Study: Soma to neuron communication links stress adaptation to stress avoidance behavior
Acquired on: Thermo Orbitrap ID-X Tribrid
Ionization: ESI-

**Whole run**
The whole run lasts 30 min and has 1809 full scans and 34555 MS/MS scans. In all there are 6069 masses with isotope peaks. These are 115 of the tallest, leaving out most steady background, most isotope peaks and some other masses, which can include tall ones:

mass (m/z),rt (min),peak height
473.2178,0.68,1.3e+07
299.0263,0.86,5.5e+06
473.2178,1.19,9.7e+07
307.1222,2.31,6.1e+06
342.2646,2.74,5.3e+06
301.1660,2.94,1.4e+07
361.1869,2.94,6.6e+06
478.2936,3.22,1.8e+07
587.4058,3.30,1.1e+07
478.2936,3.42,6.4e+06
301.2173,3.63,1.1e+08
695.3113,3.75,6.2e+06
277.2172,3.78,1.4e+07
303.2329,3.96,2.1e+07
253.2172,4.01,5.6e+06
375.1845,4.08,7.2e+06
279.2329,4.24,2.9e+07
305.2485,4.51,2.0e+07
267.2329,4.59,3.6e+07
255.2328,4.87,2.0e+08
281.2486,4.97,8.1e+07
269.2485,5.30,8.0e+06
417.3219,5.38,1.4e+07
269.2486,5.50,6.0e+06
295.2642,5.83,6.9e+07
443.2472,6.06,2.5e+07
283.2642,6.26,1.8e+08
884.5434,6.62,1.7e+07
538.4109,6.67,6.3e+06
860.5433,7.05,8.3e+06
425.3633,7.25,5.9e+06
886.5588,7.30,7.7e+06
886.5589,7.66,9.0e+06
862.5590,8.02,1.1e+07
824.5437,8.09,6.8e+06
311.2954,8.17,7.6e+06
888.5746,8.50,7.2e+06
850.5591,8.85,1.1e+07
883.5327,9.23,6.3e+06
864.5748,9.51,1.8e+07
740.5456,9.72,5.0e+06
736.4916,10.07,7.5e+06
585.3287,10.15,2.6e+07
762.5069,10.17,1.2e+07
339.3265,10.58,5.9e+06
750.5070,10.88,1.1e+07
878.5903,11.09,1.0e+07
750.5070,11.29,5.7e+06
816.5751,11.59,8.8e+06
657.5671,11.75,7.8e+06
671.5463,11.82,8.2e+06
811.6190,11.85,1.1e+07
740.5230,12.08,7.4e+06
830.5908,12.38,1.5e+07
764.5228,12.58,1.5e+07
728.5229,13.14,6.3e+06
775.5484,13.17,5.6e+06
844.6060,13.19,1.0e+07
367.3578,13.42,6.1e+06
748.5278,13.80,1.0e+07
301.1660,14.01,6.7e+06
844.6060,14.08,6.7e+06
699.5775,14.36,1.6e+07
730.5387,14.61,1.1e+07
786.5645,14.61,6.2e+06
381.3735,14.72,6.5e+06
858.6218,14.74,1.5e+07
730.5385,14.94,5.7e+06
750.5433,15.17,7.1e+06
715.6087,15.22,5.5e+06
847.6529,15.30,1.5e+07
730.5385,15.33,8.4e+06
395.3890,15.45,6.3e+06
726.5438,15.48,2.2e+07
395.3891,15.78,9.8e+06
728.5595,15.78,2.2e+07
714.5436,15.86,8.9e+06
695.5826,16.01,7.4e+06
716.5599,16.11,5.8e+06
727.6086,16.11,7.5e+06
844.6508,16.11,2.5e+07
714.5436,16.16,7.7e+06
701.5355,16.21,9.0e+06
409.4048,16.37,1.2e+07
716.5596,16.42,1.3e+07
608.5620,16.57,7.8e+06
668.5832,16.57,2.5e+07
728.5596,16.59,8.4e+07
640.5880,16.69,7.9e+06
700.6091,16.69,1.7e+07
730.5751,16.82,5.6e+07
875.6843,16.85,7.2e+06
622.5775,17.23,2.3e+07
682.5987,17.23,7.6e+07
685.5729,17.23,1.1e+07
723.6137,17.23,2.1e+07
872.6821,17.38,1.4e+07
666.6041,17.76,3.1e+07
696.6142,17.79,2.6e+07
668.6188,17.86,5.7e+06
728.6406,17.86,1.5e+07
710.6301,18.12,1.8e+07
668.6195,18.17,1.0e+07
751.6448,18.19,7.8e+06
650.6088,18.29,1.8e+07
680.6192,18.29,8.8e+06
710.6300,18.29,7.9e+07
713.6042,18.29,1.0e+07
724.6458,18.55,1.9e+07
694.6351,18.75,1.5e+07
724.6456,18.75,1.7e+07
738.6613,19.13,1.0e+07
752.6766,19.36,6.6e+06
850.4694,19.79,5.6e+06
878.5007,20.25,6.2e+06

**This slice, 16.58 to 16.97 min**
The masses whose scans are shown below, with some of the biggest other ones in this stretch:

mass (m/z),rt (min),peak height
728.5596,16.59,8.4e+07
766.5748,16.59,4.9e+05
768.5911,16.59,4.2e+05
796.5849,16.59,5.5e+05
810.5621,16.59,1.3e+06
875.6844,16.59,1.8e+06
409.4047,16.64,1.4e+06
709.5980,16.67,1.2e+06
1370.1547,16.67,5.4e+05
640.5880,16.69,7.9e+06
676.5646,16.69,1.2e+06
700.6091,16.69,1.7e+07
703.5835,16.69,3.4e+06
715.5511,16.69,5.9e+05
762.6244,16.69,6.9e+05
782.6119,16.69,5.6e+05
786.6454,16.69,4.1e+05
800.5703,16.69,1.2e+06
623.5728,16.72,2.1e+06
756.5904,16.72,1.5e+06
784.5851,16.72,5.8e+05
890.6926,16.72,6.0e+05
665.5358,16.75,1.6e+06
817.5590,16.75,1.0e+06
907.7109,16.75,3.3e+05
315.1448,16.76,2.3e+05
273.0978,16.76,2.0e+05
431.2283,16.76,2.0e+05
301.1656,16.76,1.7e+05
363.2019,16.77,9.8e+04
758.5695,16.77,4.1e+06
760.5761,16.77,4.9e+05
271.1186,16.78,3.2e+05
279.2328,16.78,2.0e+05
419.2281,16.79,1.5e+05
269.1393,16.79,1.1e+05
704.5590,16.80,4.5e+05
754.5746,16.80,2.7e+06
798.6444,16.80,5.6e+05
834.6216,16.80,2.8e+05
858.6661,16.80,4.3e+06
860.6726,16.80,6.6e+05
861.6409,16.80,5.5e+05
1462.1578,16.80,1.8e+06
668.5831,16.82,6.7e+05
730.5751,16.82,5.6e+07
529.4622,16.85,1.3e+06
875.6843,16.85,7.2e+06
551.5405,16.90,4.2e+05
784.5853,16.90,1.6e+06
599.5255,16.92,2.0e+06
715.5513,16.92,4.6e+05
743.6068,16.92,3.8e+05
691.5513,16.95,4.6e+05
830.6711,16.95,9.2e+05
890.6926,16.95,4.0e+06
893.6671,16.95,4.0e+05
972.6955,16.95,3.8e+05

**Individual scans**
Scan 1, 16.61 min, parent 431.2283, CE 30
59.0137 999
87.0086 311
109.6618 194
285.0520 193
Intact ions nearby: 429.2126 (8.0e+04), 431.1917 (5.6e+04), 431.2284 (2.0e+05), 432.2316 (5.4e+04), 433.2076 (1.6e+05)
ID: Ion formula C21H35O9-; adduct and structure open. This scan alone may not settle the call. (p = 0.94).
Fragment ions:
  87.0086 C3H3O3-
  59.0137 C2H3O2-

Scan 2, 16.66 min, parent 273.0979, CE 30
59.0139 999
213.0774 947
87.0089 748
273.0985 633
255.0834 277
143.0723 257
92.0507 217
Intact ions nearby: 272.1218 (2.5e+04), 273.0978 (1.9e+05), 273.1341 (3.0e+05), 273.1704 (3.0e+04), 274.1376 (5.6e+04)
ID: Ion formula C12H17O7-; adduct and structure open. (p = 0.99).
Fragment ions:
  273.0985 precursor
  213.0774 C10H13O5- (C2H4O2 lost)
  143.0723 C7H11O3-
  87.0089 C3H3O3-
  59.0139 C2H3O2-

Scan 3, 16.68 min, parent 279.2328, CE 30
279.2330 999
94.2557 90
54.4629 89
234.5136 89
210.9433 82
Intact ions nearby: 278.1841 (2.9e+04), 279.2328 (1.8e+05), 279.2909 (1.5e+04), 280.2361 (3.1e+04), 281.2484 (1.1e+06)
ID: Ion formula C18H31O2-; adduct and structure open. May be an in-source fragment.

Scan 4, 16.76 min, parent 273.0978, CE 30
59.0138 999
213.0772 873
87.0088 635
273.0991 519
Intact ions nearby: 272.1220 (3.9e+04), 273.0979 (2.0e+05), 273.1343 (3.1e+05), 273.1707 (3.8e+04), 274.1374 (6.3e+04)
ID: Ion formula C12H17O7-; adduct and structure open. (p = 0.99).
Fragment ions:
  273.0991 precursor
  213.0772 C10H13O5- (C2H4O2 lost)
  87.0088 C3H3O3-
  59.0138 C2H3O2-

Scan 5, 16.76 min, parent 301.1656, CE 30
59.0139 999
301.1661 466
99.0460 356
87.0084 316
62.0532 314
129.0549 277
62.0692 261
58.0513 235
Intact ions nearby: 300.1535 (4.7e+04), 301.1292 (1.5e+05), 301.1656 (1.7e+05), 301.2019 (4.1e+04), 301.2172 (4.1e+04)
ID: Tentative composition C15H25O6-. This scan alone may not settle the call. (p = 0.90) The spectrum may be mixed.
Fragment ions:
  301.1661 precursor
  129.0549 C6H9O3-
  99.0460 C5H7O2-
  87.0084 C3H3O3-
  59.0139 C2H3O2-

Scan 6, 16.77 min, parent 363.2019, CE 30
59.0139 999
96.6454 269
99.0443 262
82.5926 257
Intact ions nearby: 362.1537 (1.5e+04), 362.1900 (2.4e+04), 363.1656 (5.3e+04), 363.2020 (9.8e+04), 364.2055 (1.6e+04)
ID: Ion formula C17H31O8-; adduct and structure open. (p = 0.96).
Fragment ions:
  99.0443 C5H7O2-
  59.0139 C2H3O2-

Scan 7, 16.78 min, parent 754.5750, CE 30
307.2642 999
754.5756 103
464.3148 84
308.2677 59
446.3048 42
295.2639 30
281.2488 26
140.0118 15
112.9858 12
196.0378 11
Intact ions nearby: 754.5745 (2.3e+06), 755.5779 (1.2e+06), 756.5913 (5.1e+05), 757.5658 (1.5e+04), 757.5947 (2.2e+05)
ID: Lipid PE O-38:3 (C43H82NO7P, [M-H]-); chains and positions are not fixed. (p = 0.99).
Fragment ions:
  754.5756 precursor
  464.3148 C23H47NO6P-
  446.3048 C23H45NO5P-
  307.2642 C20H35O2-

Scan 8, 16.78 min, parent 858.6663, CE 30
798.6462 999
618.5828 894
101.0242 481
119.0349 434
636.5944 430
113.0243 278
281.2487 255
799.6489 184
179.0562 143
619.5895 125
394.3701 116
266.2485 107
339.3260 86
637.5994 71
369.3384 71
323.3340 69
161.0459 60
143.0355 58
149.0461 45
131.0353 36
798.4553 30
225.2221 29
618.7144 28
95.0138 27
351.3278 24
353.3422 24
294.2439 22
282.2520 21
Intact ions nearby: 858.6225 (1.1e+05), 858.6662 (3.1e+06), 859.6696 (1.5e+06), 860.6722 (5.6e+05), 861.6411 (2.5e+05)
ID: Likely formula C46H89NO9 ([M+CH3COO]-, ion C48H92NO11-). (p = 0.99). Likely class: Fatty Acyls.
Fragment ions:
  798.6462 C46H88NO9- (C2H4O2 lost)
  636.5944 C40H78NO4-
  618.5828 C40H76NO3-
  394.3701 C25H48NO2-
  369.3384 C23H45O3-
  339.3260 C22H43O2-
  281.2487 C18H33O2-
  266.2485 C17H32NO-
  179.0562 C6H11O6-
  161.0459 C6H9O5-
  149.0461 C5H9O5-
  143.0355 C6H7O4-
  119.0349 C4H7O4-
  113.0243 C5H5O3-
  101.0242 C4H5O3-

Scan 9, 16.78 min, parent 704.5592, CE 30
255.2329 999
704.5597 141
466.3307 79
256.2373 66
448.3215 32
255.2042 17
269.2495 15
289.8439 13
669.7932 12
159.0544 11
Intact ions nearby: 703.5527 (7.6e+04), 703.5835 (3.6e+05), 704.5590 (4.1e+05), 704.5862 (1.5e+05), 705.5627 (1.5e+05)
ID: Likely formula C39H80NO7P ([M-H]-, ion C39H79NO7P-). (p = 0.98).
Fragment ions:
  704.5597 precursor
  466.3307 C23H49NO6P-
  255.2329 C16H31O2-

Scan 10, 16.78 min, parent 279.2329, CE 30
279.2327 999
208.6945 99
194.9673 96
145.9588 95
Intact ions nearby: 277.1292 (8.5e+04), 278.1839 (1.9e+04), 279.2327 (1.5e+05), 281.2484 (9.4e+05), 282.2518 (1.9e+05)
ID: Tentative composition C18H31O2-. This scan alone may not settle the call.

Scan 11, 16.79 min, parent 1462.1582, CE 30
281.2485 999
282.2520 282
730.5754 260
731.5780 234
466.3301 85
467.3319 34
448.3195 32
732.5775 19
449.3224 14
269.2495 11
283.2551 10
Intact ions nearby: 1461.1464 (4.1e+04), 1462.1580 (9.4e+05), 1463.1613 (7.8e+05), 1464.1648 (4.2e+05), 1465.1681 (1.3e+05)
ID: Ion formula C82H163N2O14P2-; adduct and structure open. This ion alone may not settle the call. (p = 0.98).
Fragment ions:
  466.3301 C23H49NO6P-
  281.2485 C18H33O2-

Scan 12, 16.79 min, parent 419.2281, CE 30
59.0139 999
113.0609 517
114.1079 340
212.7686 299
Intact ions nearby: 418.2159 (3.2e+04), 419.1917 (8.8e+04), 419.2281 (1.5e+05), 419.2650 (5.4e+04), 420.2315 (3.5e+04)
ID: Tentative composition C20H35O9-. (p = 0.72).
Fragment ions:
  113.0609 C6H9O2-
  59.0139 C2H3O2-

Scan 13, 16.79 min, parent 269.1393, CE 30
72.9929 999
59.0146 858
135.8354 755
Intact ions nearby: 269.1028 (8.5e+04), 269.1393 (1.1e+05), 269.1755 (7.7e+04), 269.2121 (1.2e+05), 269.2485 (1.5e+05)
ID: Ion formula C14H21O5-; adduct and structure open. (p = 0.96).
Fragment ions:
  72.9929 C2HO3-
  59.0146 C2H3O2-

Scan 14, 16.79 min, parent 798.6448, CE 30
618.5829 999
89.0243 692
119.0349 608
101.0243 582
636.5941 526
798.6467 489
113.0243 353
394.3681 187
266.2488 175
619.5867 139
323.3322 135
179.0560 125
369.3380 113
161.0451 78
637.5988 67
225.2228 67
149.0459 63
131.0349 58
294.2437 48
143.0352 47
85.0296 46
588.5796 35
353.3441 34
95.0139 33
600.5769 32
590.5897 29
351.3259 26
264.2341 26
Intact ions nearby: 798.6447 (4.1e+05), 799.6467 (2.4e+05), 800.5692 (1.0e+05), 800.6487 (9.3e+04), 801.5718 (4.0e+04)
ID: Appears at about the same time as scan 8, and the two masses fit one molecule, C46H89NO9, as [M+CH3COO]- there and [M-H]- here. Lipid HexCer 40:1;O3 (C46H89NO9, [M-H]-); chains and positions are not fixed. (p = 0.92).
Fragment ions:
  798.6467 precursor
  636.5941 C40H78NO4-
  618.5829 C40H76NO3-
  394.3681 C25H48NO2-
  369.3380 C23H45O3-
  323.3322 C22H43O-
  294.2437 C18H32NO2-
  266.2488 C17H32NO-
  225.2228 C15H29O-
  179.0560 C6H11O6-
  161.0451 C6H9O5-
  149.0459 C5H9O5-
  143.0352 C6H7O4-
  131.0349 C5H7O4-
  119.0349 C4H7O4-
  113.0243 C5H5O3-
  101.0243 C4H5O3-
  89.0243 C3H5O3-
  85.0296 C4H5O2-

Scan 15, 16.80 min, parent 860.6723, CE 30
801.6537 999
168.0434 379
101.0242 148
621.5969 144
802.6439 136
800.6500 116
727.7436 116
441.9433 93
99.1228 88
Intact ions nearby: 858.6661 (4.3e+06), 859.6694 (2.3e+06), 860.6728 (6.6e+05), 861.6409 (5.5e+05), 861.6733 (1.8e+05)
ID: Tentative composition C48H92NO11-. What was isolated is the M+2 isotope of that ion.

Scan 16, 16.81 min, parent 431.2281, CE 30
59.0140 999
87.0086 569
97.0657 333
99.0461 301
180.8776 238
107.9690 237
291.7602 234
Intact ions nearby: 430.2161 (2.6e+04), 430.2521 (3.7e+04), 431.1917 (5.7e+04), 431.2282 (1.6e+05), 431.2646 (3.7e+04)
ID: Tentative composition C21H35O9-. (p = 0.87).
Fragment ions:
  99.0461 C5H7O2-
  97.0657 C6H9O-
  87.0086 C3H3O3-
  59.0140 C2H3O2-

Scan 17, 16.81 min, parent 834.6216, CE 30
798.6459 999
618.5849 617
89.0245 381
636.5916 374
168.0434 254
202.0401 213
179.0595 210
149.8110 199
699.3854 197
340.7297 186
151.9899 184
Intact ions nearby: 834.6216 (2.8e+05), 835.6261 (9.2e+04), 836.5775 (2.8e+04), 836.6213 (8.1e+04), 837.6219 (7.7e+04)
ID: Comes out with scan 14, and the two masses fit one molecule, C46H89NO9, as [M-H]- there and [M+Cl]- here. Without that clue: Tentative composition C45H89NO10P-. This scan alone may not settle the call.

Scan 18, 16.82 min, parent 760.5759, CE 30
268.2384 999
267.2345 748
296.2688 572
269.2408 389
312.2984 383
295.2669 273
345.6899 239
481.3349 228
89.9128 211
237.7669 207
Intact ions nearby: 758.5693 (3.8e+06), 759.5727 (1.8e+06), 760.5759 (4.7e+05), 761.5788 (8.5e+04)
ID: Tentative composition C42H81NO8P-. What was isolated is the M+2 isotope of that ion.

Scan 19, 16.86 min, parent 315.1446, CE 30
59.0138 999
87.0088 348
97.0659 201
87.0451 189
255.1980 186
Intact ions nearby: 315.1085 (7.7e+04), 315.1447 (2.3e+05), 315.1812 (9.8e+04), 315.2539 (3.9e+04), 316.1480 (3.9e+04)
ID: Ion formula C15H23O7-; adduct and structure open. (p = 0.91).
Fragment ions:
  97.0659 C6H9O-
  87.0451 C4H7O2-
  87.0088 C3H3O3-
  59.0138 C2H3O2-

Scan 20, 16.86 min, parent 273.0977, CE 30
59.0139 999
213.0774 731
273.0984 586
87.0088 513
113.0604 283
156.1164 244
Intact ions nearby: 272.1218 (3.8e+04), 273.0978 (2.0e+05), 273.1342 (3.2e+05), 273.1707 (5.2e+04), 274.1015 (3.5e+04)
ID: Ion formula C12H17O7-; adduct and structure open. (p = 0.99).
Fragment ions:
  273.0984 precursor
  213.0774 C10H13O5- (C2H4O2 lost)
  113.0604 C6H9O2-
  87.0088 C3H3O3-
  59.0139 C2H3O2-

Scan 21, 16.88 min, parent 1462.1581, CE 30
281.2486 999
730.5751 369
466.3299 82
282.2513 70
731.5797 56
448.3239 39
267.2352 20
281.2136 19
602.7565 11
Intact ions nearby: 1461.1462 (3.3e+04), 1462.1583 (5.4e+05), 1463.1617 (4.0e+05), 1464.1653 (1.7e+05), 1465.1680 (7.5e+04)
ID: Ion formula C82H163N2O14P2-; adduct and structure open. This ion alone may not settle the call. (p = 0.98).
Fragment ions:
  466.3299 C23H49NO6P-
  281.2486 C18H33O2-

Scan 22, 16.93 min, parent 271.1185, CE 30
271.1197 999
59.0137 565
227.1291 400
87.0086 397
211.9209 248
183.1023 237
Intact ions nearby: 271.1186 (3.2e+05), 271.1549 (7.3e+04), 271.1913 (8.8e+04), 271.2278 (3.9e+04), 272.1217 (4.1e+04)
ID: Ion formula C13H19O6-; adduct and structure open. (p = 0.99).
Fragment ions:
  271.1197 precursor
  227.1291 C12H19O4- (CO2 lost)
  183.1023 C10H15O3- (C3H4O3 lost)
  87.0086 C3H3O3-
  59.0137 C2H3O2-

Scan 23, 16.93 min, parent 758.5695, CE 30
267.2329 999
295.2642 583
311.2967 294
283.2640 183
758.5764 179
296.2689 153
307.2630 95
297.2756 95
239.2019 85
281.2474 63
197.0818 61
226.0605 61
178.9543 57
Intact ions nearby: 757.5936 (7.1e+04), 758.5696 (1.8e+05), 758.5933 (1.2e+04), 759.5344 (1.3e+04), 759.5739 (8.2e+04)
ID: Likely formula C42H82NO8P ([M-H]-, ion C42H81NO8P-). (p = 0.97).
Fragment ions:
  758.5764 precursor
  295.2642 C19H35O2-
  283.2640 C18H35O2-
  267.2329 C17H31O2-
  239.2019 C15H27O2-
  197.0818 C10H13O4-

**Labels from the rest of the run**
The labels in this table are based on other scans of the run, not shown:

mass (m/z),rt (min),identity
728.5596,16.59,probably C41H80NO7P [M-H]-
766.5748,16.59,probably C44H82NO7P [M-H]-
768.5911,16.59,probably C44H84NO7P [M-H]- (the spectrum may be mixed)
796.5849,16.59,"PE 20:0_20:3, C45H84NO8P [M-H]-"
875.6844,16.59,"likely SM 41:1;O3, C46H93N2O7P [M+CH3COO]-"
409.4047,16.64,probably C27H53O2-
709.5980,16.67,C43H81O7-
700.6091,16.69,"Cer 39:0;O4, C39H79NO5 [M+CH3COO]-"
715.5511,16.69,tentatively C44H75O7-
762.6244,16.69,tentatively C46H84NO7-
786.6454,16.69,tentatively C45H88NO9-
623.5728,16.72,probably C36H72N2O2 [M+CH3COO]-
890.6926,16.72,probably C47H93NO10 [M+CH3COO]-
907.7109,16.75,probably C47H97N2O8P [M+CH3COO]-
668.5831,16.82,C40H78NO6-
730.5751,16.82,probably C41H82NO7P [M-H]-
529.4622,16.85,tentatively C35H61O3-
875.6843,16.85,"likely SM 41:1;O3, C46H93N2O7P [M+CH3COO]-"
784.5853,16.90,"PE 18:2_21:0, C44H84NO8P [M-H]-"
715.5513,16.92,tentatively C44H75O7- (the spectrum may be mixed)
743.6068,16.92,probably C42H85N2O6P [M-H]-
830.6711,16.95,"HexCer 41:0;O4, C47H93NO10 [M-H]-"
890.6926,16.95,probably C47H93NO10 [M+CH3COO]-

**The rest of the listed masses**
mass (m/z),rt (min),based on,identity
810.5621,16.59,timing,probably [M-H+CH3COONa]- of the molecule that gives 728.5596 (C41H80NO7P)
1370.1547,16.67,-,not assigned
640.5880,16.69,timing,probably [M-H]- of the molecule that gives 700.6091 (Cer 39:0;O4)
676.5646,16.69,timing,probably [M+Cl]- of the molecule that gives 700.6091 (Cer 39:0;O4)
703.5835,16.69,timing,probably [M+NO3]- of the molecule that gives 700.6091 (Cer 39:0;O4)
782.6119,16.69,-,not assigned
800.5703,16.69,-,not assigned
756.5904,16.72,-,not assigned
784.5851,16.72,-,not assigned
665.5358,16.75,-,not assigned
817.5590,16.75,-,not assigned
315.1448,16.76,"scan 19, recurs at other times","C15H23O7- (perhaps background, or a peak's tail)"
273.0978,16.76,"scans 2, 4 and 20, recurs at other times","C12H17O7- (perhaps background, or a peak's tail)"
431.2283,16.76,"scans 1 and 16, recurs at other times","probably C21H35O9- (perhaps background, or a peak's tail)"
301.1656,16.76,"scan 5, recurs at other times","tentatively C15H25O6- (the spectrum may be mixed) (perhaps background, or a peak's tail)"
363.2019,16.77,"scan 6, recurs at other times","C17H31O8- (perhaps background, or a peak's tail)"
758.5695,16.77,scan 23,probably C42H82NO8P [M-H]-
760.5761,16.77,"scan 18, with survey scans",probably an isotope peak of 758.5695
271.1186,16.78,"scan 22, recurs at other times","C13H19O6- (perhaps background, or a peak's tail)"
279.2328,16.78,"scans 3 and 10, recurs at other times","probably C18H31O2- (perhaps background, or a peak's tail)"
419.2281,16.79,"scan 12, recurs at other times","tentatively C20H35O9- (perhaps background, or a peak's tail)"
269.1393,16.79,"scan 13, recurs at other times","C14H21O5- (perhaps background, or a peak's tail)"
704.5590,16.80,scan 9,probably C39H80NO7P [M-H]-
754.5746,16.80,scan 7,"PE O-38:3, C43H82NO7P [M-H]-"
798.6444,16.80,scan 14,"HexCer 40:1;O3, C46H89NO9 [M-H]-"
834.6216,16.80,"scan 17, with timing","tentatively C45H89NO10P-, though it may just be [M+Cl]- of the molecule that gives 798.6444 (HexCer 40:1;O3)"
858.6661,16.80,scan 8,probably C46H89NO9 [M+CH3COO]-
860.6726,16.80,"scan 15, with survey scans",probably an isotope peak of 858.6661
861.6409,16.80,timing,probably [M+NO3]- of the molecule that gives 798.6444 (HexCer 40:1;O3)
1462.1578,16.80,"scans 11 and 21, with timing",probably [2M-H]- of the molecule that gives 730.5751 (C41H82NO7P)
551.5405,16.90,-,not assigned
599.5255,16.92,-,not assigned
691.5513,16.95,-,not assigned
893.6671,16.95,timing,probably [M+NO3]- of the molecule that gives 830.6711 (HexCer 41:0;O4)
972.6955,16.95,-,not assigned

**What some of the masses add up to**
- At 16.59 min, 2 masses probably come from one molecule, C41H80NO7P: 728.5596 [M-H]- and 810.5621 [M-H+CH3COONa]-.
- At 16.69 min, 4 masses probably come from one molecule, Cer 39:0;O4 (C39H79NO5): 700.6091 [M+CH3COO]-, 640.5880 [M-H]-, 676.5646 [M+Cl]- and 703.5835 [M+NO3]-.
- At 16.80 min, 2 masses probably come from one molecule, HexCer 40:1;O3 (C46H89NO9): 798.6444 [M-H]- and 861.6409 [M+NO3]-.
- At 16.82 min, 2 masses probably come from one molecule, C41H82NO7P: 730.5751 [M-H]- and 1462.1578 [2M-H]-.
- At 16.95 min, 2 masses probably come from one molecule, HexCer 41:0;O4 (C47H93NO10): 830.6711 [M-H]- and 893.6671 [M+NO3]-.